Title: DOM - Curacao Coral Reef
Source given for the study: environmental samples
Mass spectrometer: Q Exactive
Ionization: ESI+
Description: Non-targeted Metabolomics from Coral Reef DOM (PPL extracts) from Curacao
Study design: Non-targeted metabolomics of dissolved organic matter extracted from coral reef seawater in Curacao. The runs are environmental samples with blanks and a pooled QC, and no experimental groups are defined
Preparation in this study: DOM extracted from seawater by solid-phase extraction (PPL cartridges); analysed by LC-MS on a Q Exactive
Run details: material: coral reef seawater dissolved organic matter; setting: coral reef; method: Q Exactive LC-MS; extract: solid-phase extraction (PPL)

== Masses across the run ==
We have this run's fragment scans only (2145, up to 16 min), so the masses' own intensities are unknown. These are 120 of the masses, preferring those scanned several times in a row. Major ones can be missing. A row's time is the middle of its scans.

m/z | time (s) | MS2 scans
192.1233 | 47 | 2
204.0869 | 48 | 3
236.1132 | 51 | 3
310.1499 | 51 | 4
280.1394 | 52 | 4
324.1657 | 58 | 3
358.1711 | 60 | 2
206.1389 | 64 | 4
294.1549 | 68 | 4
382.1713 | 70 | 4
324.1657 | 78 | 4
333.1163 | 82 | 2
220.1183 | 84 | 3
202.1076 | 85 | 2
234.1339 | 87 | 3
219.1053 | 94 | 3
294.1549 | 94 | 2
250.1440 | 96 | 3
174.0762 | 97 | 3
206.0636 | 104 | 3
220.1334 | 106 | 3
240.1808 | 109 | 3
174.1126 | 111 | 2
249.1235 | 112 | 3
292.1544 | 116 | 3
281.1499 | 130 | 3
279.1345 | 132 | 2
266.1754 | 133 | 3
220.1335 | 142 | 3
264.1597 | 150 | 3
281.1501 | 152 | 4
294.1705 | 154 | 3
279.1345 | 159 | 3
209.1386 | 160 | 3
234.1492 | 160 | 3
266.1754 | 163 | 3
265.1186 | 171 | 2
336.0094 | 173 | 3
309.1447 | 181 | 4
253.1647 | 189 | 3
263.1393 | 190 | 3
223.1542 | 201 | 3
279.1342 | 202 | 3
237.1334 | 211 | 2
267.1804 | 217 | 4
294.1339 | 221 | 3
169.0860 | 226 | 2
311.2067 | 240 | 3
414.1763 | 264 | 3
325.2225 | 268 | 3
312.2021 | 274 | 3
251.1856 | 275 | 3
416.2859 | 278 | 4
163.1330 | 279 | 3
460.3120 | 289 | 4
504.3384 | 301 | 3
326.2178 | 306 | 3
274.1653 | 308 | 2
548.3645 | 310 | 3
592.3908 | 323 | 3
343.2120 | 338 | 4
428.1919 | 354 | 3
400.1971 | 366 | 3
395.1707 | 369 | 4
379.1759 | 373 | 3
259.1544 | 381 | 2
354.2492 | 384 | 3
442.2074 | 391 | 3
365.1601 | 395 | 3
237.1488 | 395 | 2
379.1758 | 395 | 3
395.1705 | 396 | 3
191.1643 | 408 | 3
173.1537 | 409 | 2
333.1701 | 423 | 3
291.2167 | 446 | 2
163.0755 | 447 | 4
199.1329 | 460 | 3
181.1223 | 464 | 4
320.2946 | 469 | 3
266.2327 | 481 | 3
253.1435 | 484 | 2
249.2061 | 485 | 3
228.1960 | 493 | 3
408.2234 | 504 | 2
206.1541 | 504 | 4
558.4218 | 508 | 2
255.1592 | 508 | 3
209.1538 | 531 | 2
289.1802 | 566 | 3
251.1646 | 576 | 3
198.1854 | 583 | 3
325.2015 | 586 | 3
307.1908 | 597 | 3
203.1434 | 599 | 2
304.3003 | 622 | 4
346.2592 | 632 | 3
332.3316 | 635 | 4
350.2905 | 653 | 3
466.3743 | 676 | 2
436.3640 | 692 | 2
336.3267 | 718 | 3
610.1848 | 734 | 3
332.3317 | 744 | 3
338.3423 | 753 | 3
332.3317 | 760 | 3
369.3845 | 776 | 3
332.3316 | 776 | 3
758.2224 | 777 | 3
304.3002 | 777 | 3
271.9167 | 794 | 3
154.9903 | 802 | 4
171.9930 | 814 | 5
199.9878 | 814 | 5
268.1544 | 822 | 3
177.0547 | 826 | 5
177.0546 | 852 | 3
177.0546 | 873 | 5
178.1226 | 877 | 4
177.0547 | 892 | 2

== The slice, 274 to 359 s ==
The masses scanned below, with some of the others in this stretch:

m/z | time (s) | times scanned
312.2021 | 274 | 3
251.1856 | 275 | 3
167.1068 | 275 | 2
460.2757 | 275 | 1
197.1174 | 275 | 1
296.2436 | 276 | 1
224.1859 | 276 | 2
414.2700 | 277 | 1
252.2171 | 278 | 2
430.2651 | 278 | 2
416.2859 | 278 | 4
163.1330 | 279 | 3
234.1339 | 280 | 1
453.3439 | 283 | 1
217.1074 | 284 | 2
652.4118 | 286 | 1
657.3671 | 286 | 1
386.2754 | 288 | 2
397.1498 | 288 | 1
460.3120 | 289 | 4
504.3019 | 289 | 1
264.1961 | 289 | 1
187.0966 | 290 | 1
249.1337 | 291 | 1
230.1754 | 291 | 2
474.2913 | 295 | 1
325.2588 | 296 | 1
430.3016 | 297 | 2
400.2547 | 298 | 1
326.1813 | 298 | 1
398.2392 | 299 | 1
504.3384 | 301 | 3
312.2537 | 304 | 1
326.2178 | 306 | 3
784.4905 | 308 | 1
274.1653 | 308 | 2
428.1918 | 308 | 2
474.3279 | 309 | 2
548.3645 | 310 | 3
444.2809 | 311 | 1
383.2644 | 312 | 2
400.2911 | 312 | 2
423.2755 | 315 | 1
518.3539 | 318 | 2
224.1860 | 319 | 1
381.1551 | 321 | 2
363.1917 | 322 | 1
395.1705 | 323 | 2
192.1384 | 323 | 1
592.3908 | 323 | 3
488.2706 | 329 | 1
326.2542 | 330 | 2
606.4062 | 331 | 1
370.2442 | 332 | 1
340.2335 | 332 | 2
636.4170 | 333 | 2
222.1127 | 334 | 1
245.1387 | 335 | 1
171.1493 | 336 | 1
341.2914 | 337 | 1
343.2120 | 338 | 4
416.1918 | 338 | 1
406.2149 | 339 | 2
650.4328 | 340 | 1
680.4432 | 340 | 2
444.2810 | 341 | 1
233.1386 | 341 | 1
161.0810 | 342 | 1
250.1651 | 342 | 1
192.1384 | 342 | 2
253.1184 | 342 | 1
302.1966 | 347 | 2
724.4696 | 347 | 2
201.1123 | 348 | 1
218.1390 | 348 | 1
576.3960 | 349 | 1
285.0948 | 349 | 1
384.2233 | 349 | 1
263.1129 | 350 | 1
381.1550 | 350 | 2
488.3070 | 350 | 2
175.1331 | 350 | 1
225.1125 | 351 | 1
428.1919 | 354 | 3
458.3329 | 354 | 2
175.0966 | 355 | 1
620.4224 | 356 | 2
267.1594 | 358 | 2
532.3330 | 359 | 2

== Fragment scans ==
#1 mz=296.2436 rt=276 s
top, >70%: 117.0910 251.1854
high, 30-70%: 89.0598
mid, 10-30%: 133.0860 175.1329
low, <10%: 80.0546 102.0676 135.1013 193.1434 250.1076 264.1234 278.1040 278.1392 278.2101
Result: C14H34NO5+; most likely C14H30O5 as [M+NH4]+. No structure assigned. Estimated probability 0.96.
Annotated peaks: 251.1854: C12H27O5+ (C2H7N lost) | 193.1434: C9H21O4+ (C5H13NO lost) | 135.1013: C6H15O3+ (C8H19NO2 lost) | 133.0860: C6H13O3+ | 117.0910: C6H13O2+ | 89.0598: C4H9O2+

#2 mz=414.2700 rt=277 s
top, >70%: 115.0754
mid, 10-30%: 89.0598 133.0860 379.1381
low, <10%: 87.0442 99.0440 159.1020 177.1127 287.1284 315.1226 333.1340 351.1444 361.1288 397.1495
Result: C18H40NO9+; most likely C18H36O9 as [M+NH4]+. No structure assigned. Estimated probability 0.96.
Candidates for C18H36O9 [M+NH4]+, with the chance of each: 0.23 C=COCCOCCOCCOCCOCCOCCOCCOCCO | 0.77 none of these
Annotated peaks: 177.1127: C8H17O4+ | 159.1020: C8H15O3+ | 133.0860: C6H13O3+ | 115.0754: C6H11O2+ | 99.0440: C5H7O2+ | 89.0598: C4H9O2+ | 87.0442: C4H7O2+

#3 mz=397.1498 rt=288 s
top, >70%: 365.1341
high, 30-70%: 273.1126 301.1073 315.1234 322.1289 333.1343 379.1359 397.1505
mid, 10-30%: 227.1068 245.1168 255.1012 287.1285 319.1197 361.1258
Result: C19H25O9+; most likely C19H24O9 as [M+H]+. No structure assigned. Estimated probability 0.95.
Annotated peaks: 397.1505: C19H25O9+ (precursor) | 333.1343: C18H21O6+ (CH2O2 + H2O lost) | 315.1234: C18H19O5+ | 301.1073: C17H17O5+ | 287.1285: C17H19O4+ (C2H6O5 lost) | 273.1126: C16H17O4+ (C3H8O5 lost) | 255.1012: C16H15O3+ | 245.1168: C15H17O3+ (C4H8O6 lost) | 227.1068: C15H15O2+ (C4H10O7 lost)

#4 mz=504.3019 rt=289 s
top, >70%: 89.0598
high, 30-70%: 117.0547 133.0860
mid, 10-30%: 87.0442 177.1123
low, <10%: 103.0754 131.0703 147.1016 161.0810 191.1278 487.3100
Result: C21H46NO12+; most likely C21H42O12 as [M+NH4]+. No structure assigned. Estimated probability 0.96.
Candidates for C21H42O12 [M+NH4]+, with the chance of each: 0.15 O=C(O)CCOCCOCCOCCOCCOCCOCCOCCOCCOCCO | 0.07 COC(=O)COCCOCCOCCOCCOCCOCCOCCOCCOCCO | 0.78 none of these
Annotated peaks: 177.1123: C8H17O4+ | 161.0810: C7H13O4+ | 147.1016: C7H15O3+ | 133.0860: C6H13O3+ | 131.0703: C6H11O3+ | 117.0547: C5H9O3+ | 103.0754: C5H11O2+ | 89.0598: C4H9O2+ | 87.0442: C4H7O2+

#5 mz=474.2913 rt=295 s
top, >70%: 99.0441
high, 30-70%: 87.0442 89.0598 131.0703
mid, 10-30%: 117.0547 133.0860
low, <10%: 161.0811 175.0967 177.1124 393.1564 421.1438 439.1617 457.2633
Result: C20H44NO11+; most likely C20H40O11 as [M+NH4]+. No structure assigned. Estimated probability 0.97.
Candidates for C20H40O11 [M+NH4]+, with the chance of each: 0.45 COC(=O)CCOCCOCCOCCOCCOCCOCCOCCOCCO | 0.55 none of these
Annotated peaks: 457.2633: C20H41O11+ (NH3 lost) | 177.1124: C8H17O4+ | 175.0967: C8H15O4+ | 161.0811: C7H13O4+ | 133.0860: C6H13O3+ | 131.0703: C6H11O3+ | 117.0547: C5H9O3+ | 99.0441: C5H7O2+ | 89.0598: C4H9O2+ | 87.0442: C4H7O2+

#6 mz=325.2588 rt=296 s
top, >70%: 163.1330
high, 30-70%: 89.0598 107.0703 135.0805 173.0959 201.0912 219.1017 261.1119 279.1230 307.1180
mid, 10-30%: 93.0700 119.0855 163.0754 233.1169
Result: Best ion formula, uncertain: C16H37O6+.

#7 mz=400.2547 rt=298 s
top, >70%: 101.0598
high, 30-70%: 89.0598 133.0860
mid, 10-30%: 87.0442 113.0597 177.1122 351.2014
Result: C17H38NO9+; most likely C17H34O9 as [M+NH4]+. No structure assigned. Estimated probability 0.98.
Annotated peaks: 351.2014: C16H31O8+ | 177.1122: C8H17O4+ | 133.0860: C6H13O3+ | 113.0597: C6H9O2+ | 101.0598: C5H9O2+ | 89.0598: C4H9O2+ | 87.0442: C4H7O2+

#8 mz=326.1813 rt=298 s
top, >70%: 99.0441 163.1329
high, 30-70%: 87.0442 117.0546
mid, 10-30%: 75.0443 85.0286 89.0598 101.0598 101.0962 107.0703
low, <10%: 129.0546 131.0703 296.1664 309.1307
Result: C13H28NO8+; most likely C13H24O8 as [M+NH4]+. No structure assigned. Estimated probability 0.96.
Annotated peaks: 163.1329: C8H19O3+ (C5H9NO5 lost) | 131.0703: C6H11O3+ (C7H17NO5 lost) | 129.0546: C6H9O3+ | 117.0546: C5H9O3+ | 107.0703: C4H11O3+ | 101.0962: C6H13O+ | 101.0598: C5H9O2+ | 99.0441: C5H7O2+ | 89.0598: C4H9O2+ | 87.0442: C4H7O2+ | 85.0286: C4H5O2+ | 75.0443: C3H7O2+

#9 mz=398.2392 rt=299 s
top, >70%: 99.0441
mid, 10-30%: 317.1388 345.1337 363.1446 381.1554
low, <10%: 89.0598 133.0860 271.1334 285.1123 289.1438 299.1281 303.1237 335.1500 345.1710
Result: C17H36NO9+; most likely C17H32O9 as [M+NH4]+. No structure assigned. Estimated probability 0.95.
Candidates for C17H32O9 [M+NH4]+, with the chance of each: 0.44 C=CC(=O)OCCOCCOCCOCCOCCOCCOCCO | 0.56 none of these
Annotated peaks: 133.0860: C6H13O3+ | 99.0441: C5H7O2+ | 89.0598: C4H9O2+

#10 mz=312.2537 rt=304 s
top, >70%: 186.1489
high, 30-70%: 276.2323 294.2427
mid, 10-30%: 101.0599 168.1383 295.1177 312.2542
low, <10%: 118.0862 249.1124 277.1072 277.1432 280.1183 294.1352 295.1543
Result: C18H34NO3+; most likely C18H33NO3 as [M+H]+. No structure assigned. Estimated probability 0.76.
Annotated peaks: 312.2542: C18H34NO3+ (precursor) | 294.2427: C18H32NO2+ (H2O lost) | 276.2323: C18H30NO+ (2 H2O lost) | 186.1489: C10H20NO2+ (C8H14O lost) | 168.1383: C10H18NO+ (C8H16O2 lost) | 118.0862: C5H12NO2+ (C13H22O lost) | 101.0599: C5H9O2+

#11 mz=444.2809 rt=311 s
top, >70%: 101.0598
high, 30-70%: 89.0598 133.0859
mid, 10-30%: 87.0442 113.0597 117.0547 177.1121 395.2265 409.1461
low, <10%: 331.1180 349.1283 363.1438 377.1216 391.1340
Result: C19H42NO10+; most likely C19H38O10 as [M+NH4]+. No structure assigned. Estimated probability 0.95.
Candidates for C19H38O10 [M+NH4]+, with the chance of each: 0.07 COC(=O)CCCOCCOCCOCCOCCOCCOCCOCCO (in silico) | 0.06 CCOC(=O)CCOCCOCCOCCOCCOCCOCCOCCO | 0.87 none of these
Annotated peaks: 395.2265: C18H35O9+ | 177.1121: C8H17O4+ | 133.0859: C6H13O3+ | 117.0547: C5H9O3+ | 113.0597: C6H9O2+ | 101.0598: C5H9O2+ | 89.0598: C4H9O2+ | 87.0442: C4H7O2+

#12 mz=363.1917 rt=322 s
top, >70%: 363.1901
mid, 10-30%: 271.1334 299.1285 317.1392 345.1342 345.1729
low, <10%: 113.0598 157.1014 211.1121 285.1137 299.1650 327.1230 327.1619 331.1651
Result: Probably not a sample metabolite as such: calcium adduct ion, CaC13H34NO6Na+. Estimated probability 0.65.

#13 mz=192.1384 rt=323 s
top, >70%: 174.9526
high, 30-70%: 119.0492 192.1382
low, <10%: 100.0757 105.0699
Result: Composition C12H18NO+; not identified further.

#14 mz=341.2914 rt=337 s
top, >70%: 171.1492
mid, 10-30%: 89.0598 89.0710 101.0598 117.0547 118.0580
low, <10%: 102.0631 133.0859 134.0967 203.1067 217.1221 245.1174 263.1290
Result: Best ion formula, uncertain: C18H37N4O2+. Estimated probability 0.88.
Annotated peaks: 171.1492: C9H19N2O+ (C9H18N2O lost) | 134.0967: C9H12N+ | 101.0598: C5H9O2+ | 89.0710: C3H9N2O+

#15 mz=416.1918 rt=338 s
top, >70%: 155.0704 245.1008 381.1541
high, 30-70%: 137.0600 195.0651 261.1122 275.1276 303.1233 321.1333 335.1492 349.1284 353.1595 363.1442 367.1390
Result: C19H30NO9+; most likely C19H26O9 as [M+NH4]+. No structure assigned. Estimated probability 0.90.
Annotated peaks: 381.1541: C19H25O8+ (H2O + NH3 lost) | 367.1390: C18H23O8+ | 363.1442: C19H23O7+ (2 H2O + NH3 lost) | 353.1595: C18H25O7+ (CH5NO2 lost) | 349.1284: C18H21O7+ | 335.1492: C18H23O6+ | 321.1333: C17H21O6+ | 303.1233: C17H19O5+ | 275.1276: C16H19O4+ | 195.0651: C10H11O4+ | 155.0704: C8H11O3+ | 137.0600: C8H9O2+

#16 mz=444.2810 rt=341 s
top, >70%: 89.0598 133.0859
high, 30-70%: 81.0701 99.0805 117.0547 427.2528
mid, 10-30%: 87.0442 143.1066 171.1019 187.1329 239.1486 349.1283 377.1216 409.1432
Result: C19H42NO10+; most likely C19H38O10 as [M+NH4]+. No structure assigned. Estimated probability 0.96.
Annotated peaks: 427.2528: C19H39O10+ (NH3 lost) | 239.1486: C10H23O6+ | 187.1329: C10H19O3+ | 171.1019: C9H15O3+ | 143.1066: C8H15O2+ | 133.0859: C6H13O3+ | 117.0547: C5H9O3+ | 99.0805: C6H11O+ | 89.0598: C4H9O2+ | 87.0442: C4H7O2+ | 81.0701: C6H9+

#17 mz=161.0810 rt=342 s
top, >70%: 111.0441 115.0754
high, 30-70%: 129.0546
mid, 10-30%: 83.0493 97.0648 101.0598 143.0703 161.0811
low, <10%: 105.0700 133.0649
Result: Composition C7H13O4+; not identified further. Possibly formed in the source. Estimated probability 1.00.
Annotated peaks: 161.0811: C7H13O4+ (precursor) | 143.0703: C7H11O3+ (H2O lost) | 129.0546: C6H9O3+ (CH4O lost) | 115.0754: C6H11O2+ (CH2O2 lost) | 111.0441: C6H7O2+ | 101.0598: C5H9O2+ (C2H4O2 lost) | 97.0648: C6H9O+ (CH2O2 + H2O lost) | 83.0493: C5H7O+ (C2H6O3 lost)

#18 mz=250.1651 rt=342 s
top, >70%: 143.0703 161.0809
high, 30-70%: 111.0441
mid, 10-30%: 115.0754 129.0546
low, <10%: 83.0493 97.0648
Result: C11H24NO5+; most likely C11H20O5 as [M+NH4]+. No structure assigned. Estimated probability 0.99.
Candidates for C11H20O5 [M+NH4]+, with the chance of each: 0.11 7-(4-hydroxybutoxy)-7-oxoheptanoic acid, O=C(O)CCCCCC(=O)OCCCCO | 0.08 6-O-(4-hydroxybutyl) 1-O-methyl hexanedioate, COC(=O)CCCCC(=O)OCCCCO | 0.81 none of these
Annotated peaks: 161.0809: C7H13O4+ (C4H11NO lost) | 129.0546: C6H9O3+ | 115.0754: C6H11O2+ (C5H13NO3 lost) | 111.0441: C6H7O2+ | 97.0648: C6H9O+ | 83.0493: C5H7O+

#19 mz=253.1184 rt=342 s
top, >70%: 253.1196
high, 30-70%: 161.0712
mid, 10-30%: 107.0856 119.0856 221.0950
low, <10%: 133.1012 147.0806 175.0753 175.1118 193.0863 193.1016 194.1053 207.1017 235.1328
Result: C12H17N2O4+; most likely C12H16N2O4 as [M+H]+. No structure assigned. Estimated probability 0.96.
Annotated peaks: 253.1196: C12H17N2O4+ (precursor) | 194.1053: C10H14N2O2+• | 193.0863: C11H13O3+ (CH4N2O lost) | 175.0753: C11H11O2+ (CH6N2O2 lost) | 161.0712: C9H9N2O+ (C3H8O3 lost) | 147.0806: C10H11O+ (C2H6N2O3 lost) | 133.1012: C10H13+ (C2H4N2O4 lost) | 119.0856: C9H11+ (C3H6N2O4 lost) | 107.0856: C8H11+ (C4H6N2O4 lost)

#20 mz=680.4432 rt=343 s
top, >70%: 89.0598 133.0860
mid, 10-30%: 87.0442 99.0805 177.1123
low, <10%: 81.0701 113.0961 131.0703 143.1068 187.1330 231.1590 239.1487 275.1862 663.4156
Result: C30H66NO15+; most likely C30H62O15 as [M+NH4]+. No structure assigned. Estimated probability 0.98.
Candidates for C30H62O15 [M+NH4]+, with the chance of each: 0.10 CCC(COCCOCCOCCOCCO)(COCCOCCOCCOCCO)COCCOCCOCCOCCO (in silico) | 0.04 OCCOCCOCCOCCOCCOCCOCCCCOCCOCCOCCOCCOCCOCCOCCO | 0.86 none of these
Annotated peaks: 663.4156: C30H63O15+ (NH3 lost) | 231.1590: C12H23O4+ | 177.1123: C8H17O4+ | 143.1068: C8H15O2+ | 133.0860: C6H13O3+ | 131.0703: C6H11O3+ | 113.0961: C7H13O+ | 99.0805: C6H11O+ | 89.0598: C4H9O2+ | 87.0442: C4H7O2+ | 81.0701: C6H9+

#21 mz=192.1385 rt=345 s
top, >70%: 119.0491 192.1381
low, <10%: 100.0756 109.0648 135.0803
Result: Composition C12H18NO+; not identified further. Estimated probability 1.00.
Annotated peaks: 192.1381: C12H18NO+ (precursor) | 135.0803: C9H11O+ (C3H7N lost) | 119.0491: C8H7O+ (C4H11N lost) | 100.0756: C5H10NO+ (C7H8 lost)

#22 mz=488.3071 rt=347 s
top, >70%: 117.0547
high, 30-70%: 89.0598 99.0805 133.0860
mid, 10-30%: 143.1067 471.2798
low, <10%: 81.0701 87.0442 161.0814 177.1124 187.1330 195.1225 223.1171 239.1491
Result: C21H46NO11+; most likely C21H42O11 as [M+NH4]+. No structure assigned. Estimated probability 0.99.
Annotated peaks: 471.2798: C21H43O11+ (NH3 lost) | 239.1491: C10H23O6+ | 187.1330: C10H19O3+ | 177.1124: C8H17O4+ | 161.0814: C7H13O4+ | 143.1067: C8H15O2+ | 133.0860: C6H13O3+ | 117.0547: C5H9O3+ | 99.0805: C6H11O+ | 89.0598: C4H9O2+ | 87.0442: C4H7O2+ | 81.0701: C6H9+

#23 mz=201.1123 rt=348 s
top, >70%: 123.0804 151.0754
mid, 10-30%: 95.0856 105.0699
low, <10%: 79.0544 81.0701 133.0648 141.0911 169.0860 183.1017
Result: Composition C10H17O4+; not identified further. Estimated probability 1.00.
Annotated peaks: 183.1017: C10H15O3+ (H2O lost) | 169.0860: C9H13O3+ (CH4O lost) | 151.0754: C9H11O2+ | 141.0911: C8H13O2+ (C2H4O2 lost) | 133.0648: C9H9O+ | 123.0804: C8H11O+ (C2H6O3 lost) | 105.0699: C8H9+ | 95.0856: C7H11+ (C3H6O4 lost) | 81.0701: C6H9+ (C4H8O4 lost) | 79.0544: C6H7+ (C4H10O4 lost)

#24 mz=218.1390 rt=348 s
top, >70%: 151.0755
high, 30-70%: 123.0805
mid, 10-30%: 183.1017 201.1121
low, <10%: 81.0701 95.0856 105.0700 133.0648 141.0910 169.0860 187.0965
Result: Composition C10H20NO4+; not identified further. Estimated probability 1.00.
Annotated peaks: 201.1121: C10H17O4+ (NH3 lost) | 187.0965: C9H15O4+ (CH5N lost) | 183.1017: C10H15O3+ (H2O + NH3 lost) | 169.0860: C9H13O3+ | 151.0755: C9H11O2+ | 141.0910: C8H13O2+ (C2H7NO2 lost) | 123.0805: C8H11O+ | 105.0700: C8H9+ | 95.0856: C7H11+ (C3H9NO4 lost)

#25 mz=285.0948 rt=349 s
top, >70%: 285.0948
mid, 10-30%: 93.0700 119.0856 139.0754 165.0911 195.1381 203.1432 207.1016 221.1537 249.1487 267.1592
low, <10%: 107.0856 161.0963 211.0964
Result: C11H18NaO7+; most likely C11H18O7 as [M+Na]+. No structure assigned. Estimated probability 0.93. Likely class: Carboxylic acids and derivatives. This ion alone may not settle the call.
Annotated peaks: 285.0948: C11H18NaO7+ (precursor) | 211.0964: C11H15O4+ | 165.0911: C10H13O2+ | 139.0754: C8H11O2+ (C3H7NaO5 lost) | 119.0856: C9H11+ | 107.0856: C8H11+ (C3H7NaO7 lost) | 93.0700: C7H9+ (C4H9NaO7 lost)

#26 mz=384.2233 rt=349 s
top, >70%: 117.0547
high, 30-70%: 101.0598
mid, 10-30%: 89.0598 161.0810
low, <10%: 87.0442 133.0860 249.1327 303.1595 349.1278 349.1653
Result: C16H34NO9+; most likely C16H30O9 as [M+NH4]+. No structure assigned. Estimated probability 0.91.
Candidates for C16H30O9 [M+NH4]+, with the chance of each: 0.10 CCOC(=O)CCOCCOCCOCCOCCOCC(=O)OC | 0.05 COC(=O)COCCOCCOCCOCCOCCOCC(C)=O (in silico) | 0.85 none of these
Annotated peaks: 161.0810: C7H13O4+ | 133.0860: C6H13O3+ | 117.0547: C5H9O3+ | 101.0598: C5H9O2+ | 89.0598: C4H9O2+ | 87.0442: C4H7O2+

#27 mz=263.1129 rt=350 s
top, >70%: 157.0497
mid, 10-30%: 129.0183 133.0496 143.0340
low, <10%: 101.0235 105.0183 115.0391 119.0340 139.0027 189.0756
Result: Elutes with scan 25, and together they fit one molecule, C11H18O7, as [M+Na]+ there and [M+H]+ here. The ion is then C11H19O7+.
Annotated peaks: 157.0497: C7H9O4+ (C4H10O3 lost) | 143.0340: C6H7O4+ (C5H12O3 lost) | 133.0496: C5H9O4+ (C6H10O3 lost) | 129.0183: C5H5O4+ (C6H14O3 lost) | 105.0183: C3H5O4+ (C8H14O3 lost) | 101.0235: C4H5O3+ (C7H14O4 lost)

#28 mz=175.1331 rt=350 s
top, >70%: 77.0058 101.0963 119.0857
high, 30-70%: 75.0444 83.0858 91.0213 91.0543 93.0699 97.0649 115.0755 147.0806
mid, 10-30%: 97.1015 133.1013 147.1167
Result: C9H19O3+; most likely C9H18O3 as [M+H]+. No structure assigned. Estimated probability 0.79.
Annotated peaks: 115.0755: C6H11O2+ (C3H8O lost) | 101.0963: C6H13O+ (C3H6O2 lost) | 97.1015: C7H13+ (C2H6O3 lost) | 97.0649: C6H9O+ | 93.0699: C7H9+ | 91.0543: C7H7+ | 83.0858: C6H11+ (C3H8O3 lost) | 75.0444: C3H7O2+ (C6H12O lost)

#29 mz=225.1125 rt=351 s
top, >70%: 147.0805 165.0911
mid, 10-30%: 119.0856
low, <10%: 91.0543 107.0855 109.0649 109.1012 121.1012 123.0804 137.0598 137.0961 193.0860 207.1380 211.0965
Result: Composition C12H17O4+; not identified further. Estimated probability 1.00.
Annotated peaks: 211.0965: C11H15O4+ (CH2 lost) | 193.0860: C11H13O3+ (CH4O lost) | 165.0911: C10H13O2+ (C2H4O2 lost) | 147.0805: C10H11O+ (C2H6O3 lost) | 137.0961: C9H13O+ (C3H4O3 lost) | 137.0598: C8H9O2+ (C4H8O2 lost) | 123.0804: C8H11O+ (C4H6O3 lost) | 119.0856: C9H11+ (C3H6O4 lost) | 109.1012: C8H13+ (C4H4O4 lost) | 107.0855: C8H11+ (C4H6O4 lost) | 91.0543: C7H7+ (C5H10O4 lost)

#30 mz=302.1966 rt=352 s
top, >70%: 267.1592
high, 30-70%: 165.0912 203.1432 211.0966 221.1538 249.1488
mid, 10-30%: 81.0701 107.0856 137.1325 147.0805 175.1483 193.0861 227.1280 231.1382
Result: C15H28NO5+; most likely C15H24O5 as [M+NH4]+. No structure assigned. Estimated probability 0.96.
Annotated peaks: 267.1592: C15H23O4+ (H2O + NH3 lost) | 249.1488: C15H21O3+ (2 H2O + NH3 lost) | 231.1382: C15H19O2+ | 227.1280: C12H19O4+ (C3H9NO lost) | 221.1538: C14H21O2+ | 203.1432: C14H19O+ | 175.1483: C13H19+ | 165.0912: C10H13O2+ | 147.0805: C10H11O+ | 137.1325: C10H17+ (C5H11NO5 lost) | 107.0856: C8H11+ (C7H17NO5 lost) | 81.0701: C6H9+

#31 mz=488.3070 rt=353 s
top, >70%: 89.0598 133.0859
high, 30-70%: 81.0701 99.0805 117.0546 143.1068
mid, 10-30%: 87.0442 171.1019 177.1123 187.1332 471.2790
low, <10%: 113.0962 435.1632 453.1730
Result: C21H46NO11+; most likely C21H42O11 as [M+NH4]+. No structure assigned. Estimated probability 0.96.
Annotated peaks: 471.2790: C21H43O11+ (NH3 lost) | 187.1332: C10H19O3+ | 177.1123: C8H17O4+ | 171.1019: C9H15O3+ | 143.1068: C8H15O2+ | 133.0859: C6H13O3+ | 117.0546: C5H9O3+ | 113.0962: C7H13O+ | 99.0805: C6H11O+ | 89.0598: C4H9O2+ | 87.0442: C4H7O2+ | 81.0701: C6H9+

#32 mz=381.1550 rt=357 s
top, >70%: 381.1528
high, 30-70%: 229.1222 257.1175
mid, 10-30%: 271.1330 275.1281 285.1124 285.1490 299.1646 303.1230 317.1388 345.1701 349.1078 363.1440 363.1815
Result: C19H25O8+; most likely C19H24O8 as [M+H]+. No structure assigned. Estimated probability 0.93.
Annotated peaks: 381.1528: C19H25O8+ (precursor) | 363.1440: C19H23O7+ (H2O lost) | 317.1388: C18H21O5+ (CH2O2 + H2O lost) | 303.1230: C17H19O5+ (C2H6O3 lost) | 285.1490: C18H21O3+ (CH4O5 lost) | 285.1124: C17H17O4+ | 275.1281: C16H19O4+ (C3H6O4 lost) | 271.1330: C17H19O3+ (C2H6O5 lost) | 257.1175: C16H17O3+ (C3H8O5 lost) | 229.1222: C15H17O2+ (C4H8O6 lost)

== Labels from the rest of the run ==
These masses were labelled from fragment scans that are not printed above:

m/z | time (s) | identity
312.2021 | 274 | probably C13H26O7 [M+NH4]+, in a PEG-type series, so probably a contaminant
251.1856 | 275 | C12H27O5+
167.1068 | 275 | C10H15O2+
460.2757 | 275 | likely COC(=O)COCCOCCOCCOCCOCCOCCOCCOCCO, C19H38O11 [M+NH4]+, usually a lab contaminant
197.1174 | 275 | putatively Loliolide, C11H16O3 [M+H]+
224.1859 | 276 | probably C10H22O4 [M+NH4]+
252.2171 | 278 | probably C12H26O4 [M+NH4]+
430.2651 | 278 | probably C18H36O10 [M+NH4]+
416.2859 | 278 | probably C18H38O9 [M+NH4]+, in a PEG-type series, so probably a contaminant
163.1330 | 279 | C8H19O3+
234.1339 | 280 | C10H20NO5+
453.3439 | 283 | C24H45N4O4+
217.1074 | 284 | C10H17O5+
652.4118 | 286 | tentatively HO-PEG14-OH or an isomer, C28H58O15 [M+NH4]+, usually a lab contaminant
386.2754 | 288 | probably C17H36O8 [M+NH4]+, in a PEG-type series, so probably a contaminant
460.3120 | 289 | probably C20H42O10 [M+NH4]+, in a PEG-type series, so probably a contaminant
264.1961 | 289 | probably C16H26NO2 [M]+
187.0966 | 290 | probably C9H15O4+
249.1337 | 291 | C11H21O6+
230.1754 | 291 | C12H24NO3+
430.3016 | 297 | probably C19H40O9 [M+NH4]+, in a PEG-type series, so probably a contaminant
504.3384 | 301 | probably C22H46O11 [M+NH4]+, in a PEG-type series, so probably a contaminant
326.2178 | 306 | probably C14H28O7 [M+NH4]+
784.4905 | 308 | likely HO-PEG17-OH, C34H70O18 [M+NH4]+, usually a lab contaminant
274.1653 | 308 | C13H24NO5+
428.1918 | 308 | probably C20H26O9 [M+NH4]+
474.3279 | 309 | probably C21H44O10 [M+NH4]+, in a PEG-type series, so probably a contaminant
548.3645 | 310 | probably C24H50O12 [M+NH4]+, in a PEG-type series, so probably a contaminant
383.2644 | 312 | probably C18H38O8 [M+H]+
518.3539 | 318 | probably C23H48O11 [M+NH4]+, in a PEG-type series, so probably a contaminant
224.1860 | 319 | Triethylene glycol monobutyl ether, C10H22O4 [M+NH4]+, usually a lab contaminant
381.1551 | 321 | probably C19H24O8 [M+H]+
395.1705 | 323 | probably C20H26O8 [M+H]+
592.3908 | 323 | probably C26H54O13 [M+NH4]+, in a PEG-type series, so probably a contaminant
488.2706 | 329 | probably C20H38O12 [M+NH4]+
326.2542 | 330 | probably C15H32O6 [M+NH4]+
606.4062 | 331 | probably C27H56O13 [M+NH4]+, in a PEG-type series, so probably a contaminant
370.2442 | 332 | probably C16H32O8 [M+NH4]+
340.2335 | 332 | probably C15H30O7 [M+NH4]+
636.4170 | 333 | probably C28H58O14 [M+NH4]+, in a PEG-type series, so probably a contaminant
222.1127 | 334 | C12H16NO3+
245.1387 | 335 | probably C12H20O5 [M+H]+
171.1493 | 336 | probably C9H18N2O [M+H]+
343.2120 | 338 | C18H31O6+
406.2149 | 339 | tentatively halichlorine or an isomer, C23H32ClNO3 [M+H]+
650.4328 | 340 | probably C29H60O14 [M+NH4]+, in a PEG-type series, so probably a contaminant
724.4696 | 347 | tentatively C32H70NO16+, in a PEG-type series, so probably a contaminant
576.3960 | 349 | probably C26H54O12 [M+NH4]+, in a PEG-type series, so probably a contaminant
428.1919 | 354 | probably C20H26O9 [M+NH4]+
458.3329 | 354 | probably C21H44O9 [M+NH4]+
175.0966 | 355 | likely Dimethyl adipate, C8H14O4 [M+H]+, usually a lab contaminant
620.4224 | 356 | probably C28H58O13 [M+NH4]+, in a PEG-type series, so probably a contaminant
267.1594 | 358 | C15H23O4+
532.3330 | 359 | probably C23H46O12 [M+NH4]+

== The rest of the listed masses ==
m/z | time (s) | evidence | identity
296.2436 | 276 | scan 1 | probably C14H30O5 [M+NH4]+
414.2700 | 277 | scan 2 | probably C18H36O9 [M+NH4]+
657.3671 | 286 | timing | probably [M+Na]+ of the molecule that gives 652.4118 (tentatively HO-PEG14-OH or an isomer), usually a lab contaminant
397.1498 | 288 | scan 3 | probably C19H24O9 [M+H]+
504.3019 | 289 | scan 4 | probably C21H42O12 [M+NH4]+, in a PEG-type series, so probably a contaminant
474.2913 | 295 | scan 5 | probably C20H40O11 [M+NH4]+
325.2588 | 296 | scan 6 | tentatively C16H37O6+
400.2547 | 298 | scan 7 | probably C17H34O9 [M+NH4]+, in a PEG-type series, so probably a contaminant
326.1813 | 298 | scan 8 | probably C13H24O8 [M+NH4]+
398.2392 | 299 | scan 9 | probably C17H32O9 [M+NH4]+
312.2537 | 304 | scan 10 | probably C18H33NO3 [M+H]+
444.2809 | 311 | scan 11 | probably C19H38O10 [M+NH4]+, in a PEG-type series, so probably a contaminant
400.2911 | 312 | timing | probably [M+NH4]+ of the molecule that gives 383.2644 (C18H38O8)
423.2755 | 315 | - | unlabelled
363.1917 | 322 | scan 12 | probably a calcium adduct ion
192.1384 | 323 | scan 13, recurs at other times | probably C12H18NO+ (perhaps background, or a peak's tail)
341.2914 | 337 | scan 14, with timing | probably [2M+H]+ of the molecule that gives 171.1493 (C9H18N2O)
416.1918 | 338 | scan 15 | probably C19H26O9 [M+NH4]+
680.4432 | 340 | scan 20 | probably C30H62O15 [M+NH4]+, in a PEG-type series, so probably a contaminant
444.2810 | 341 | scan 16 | probably C19H38O10 [M+NH4]+
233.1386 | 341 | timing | probably [M+H]+ of the molecule that gives 250.1651 (C11H20O5)
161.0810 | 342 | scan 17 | C7H13O4+
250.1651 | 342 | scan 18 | probably C11H20O5 [M+NH4]+
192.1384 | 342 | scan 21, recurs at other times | C12H18NO+ (perhaps background, or a peak's tail)
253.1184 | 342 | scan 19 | probably C12H16N2O4 [M+H]+
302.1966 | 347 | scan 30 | probably C15H24O5 [M+NH4]+
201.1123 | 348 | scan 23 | C10H17O4+
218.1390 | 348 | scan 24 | C10H20NO4+
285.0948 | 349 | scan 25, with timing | probably [M+Na]+ of the molecule that gives 263.1129 (C11H18O7)
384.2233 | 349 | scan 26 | probably C16H30O9 [M+NH4]+
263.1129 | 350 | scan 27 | probably C11H18O7 [M+H]+
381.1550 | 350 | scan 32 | probably C19H24O8 [M+H]+
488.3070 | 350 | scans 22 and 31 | probably C21H42O11 [M+NH4]+
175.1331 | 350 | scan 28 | probably C9H18O3 [M+H]+
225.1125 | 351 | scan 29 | C12H17O4+

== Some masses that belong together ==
- At 286 s, 2 masses probably come from one molecule, tentatively HO-PEG14-OH or an isomer (C28H58O15), usually a lab contaminant: 652.4118 [M+NH4]+ and 657.3671 [M+Na]+.
- At 312 s, 2 masses probably come from one molecule, C18H38O8: 383.2644 [M+H]+ and 400.2911 [M+NH4]+.
- At 336 s, 2 masses probably come from one molecule, C9H18N2O: 171.1493 [M+H]+ and 341.2914 [2M+H]+.
- At 342 s, 2 masses probably come from one molecule, C11H20O5: 250.1651 [M+NH4]+ and 233.1386 [M+H]+.
- At 350 s, 2 masses probably come from one molecule, C11H18O7: 263.1129 [M+H]+ and 285.0948 [M+Na]+.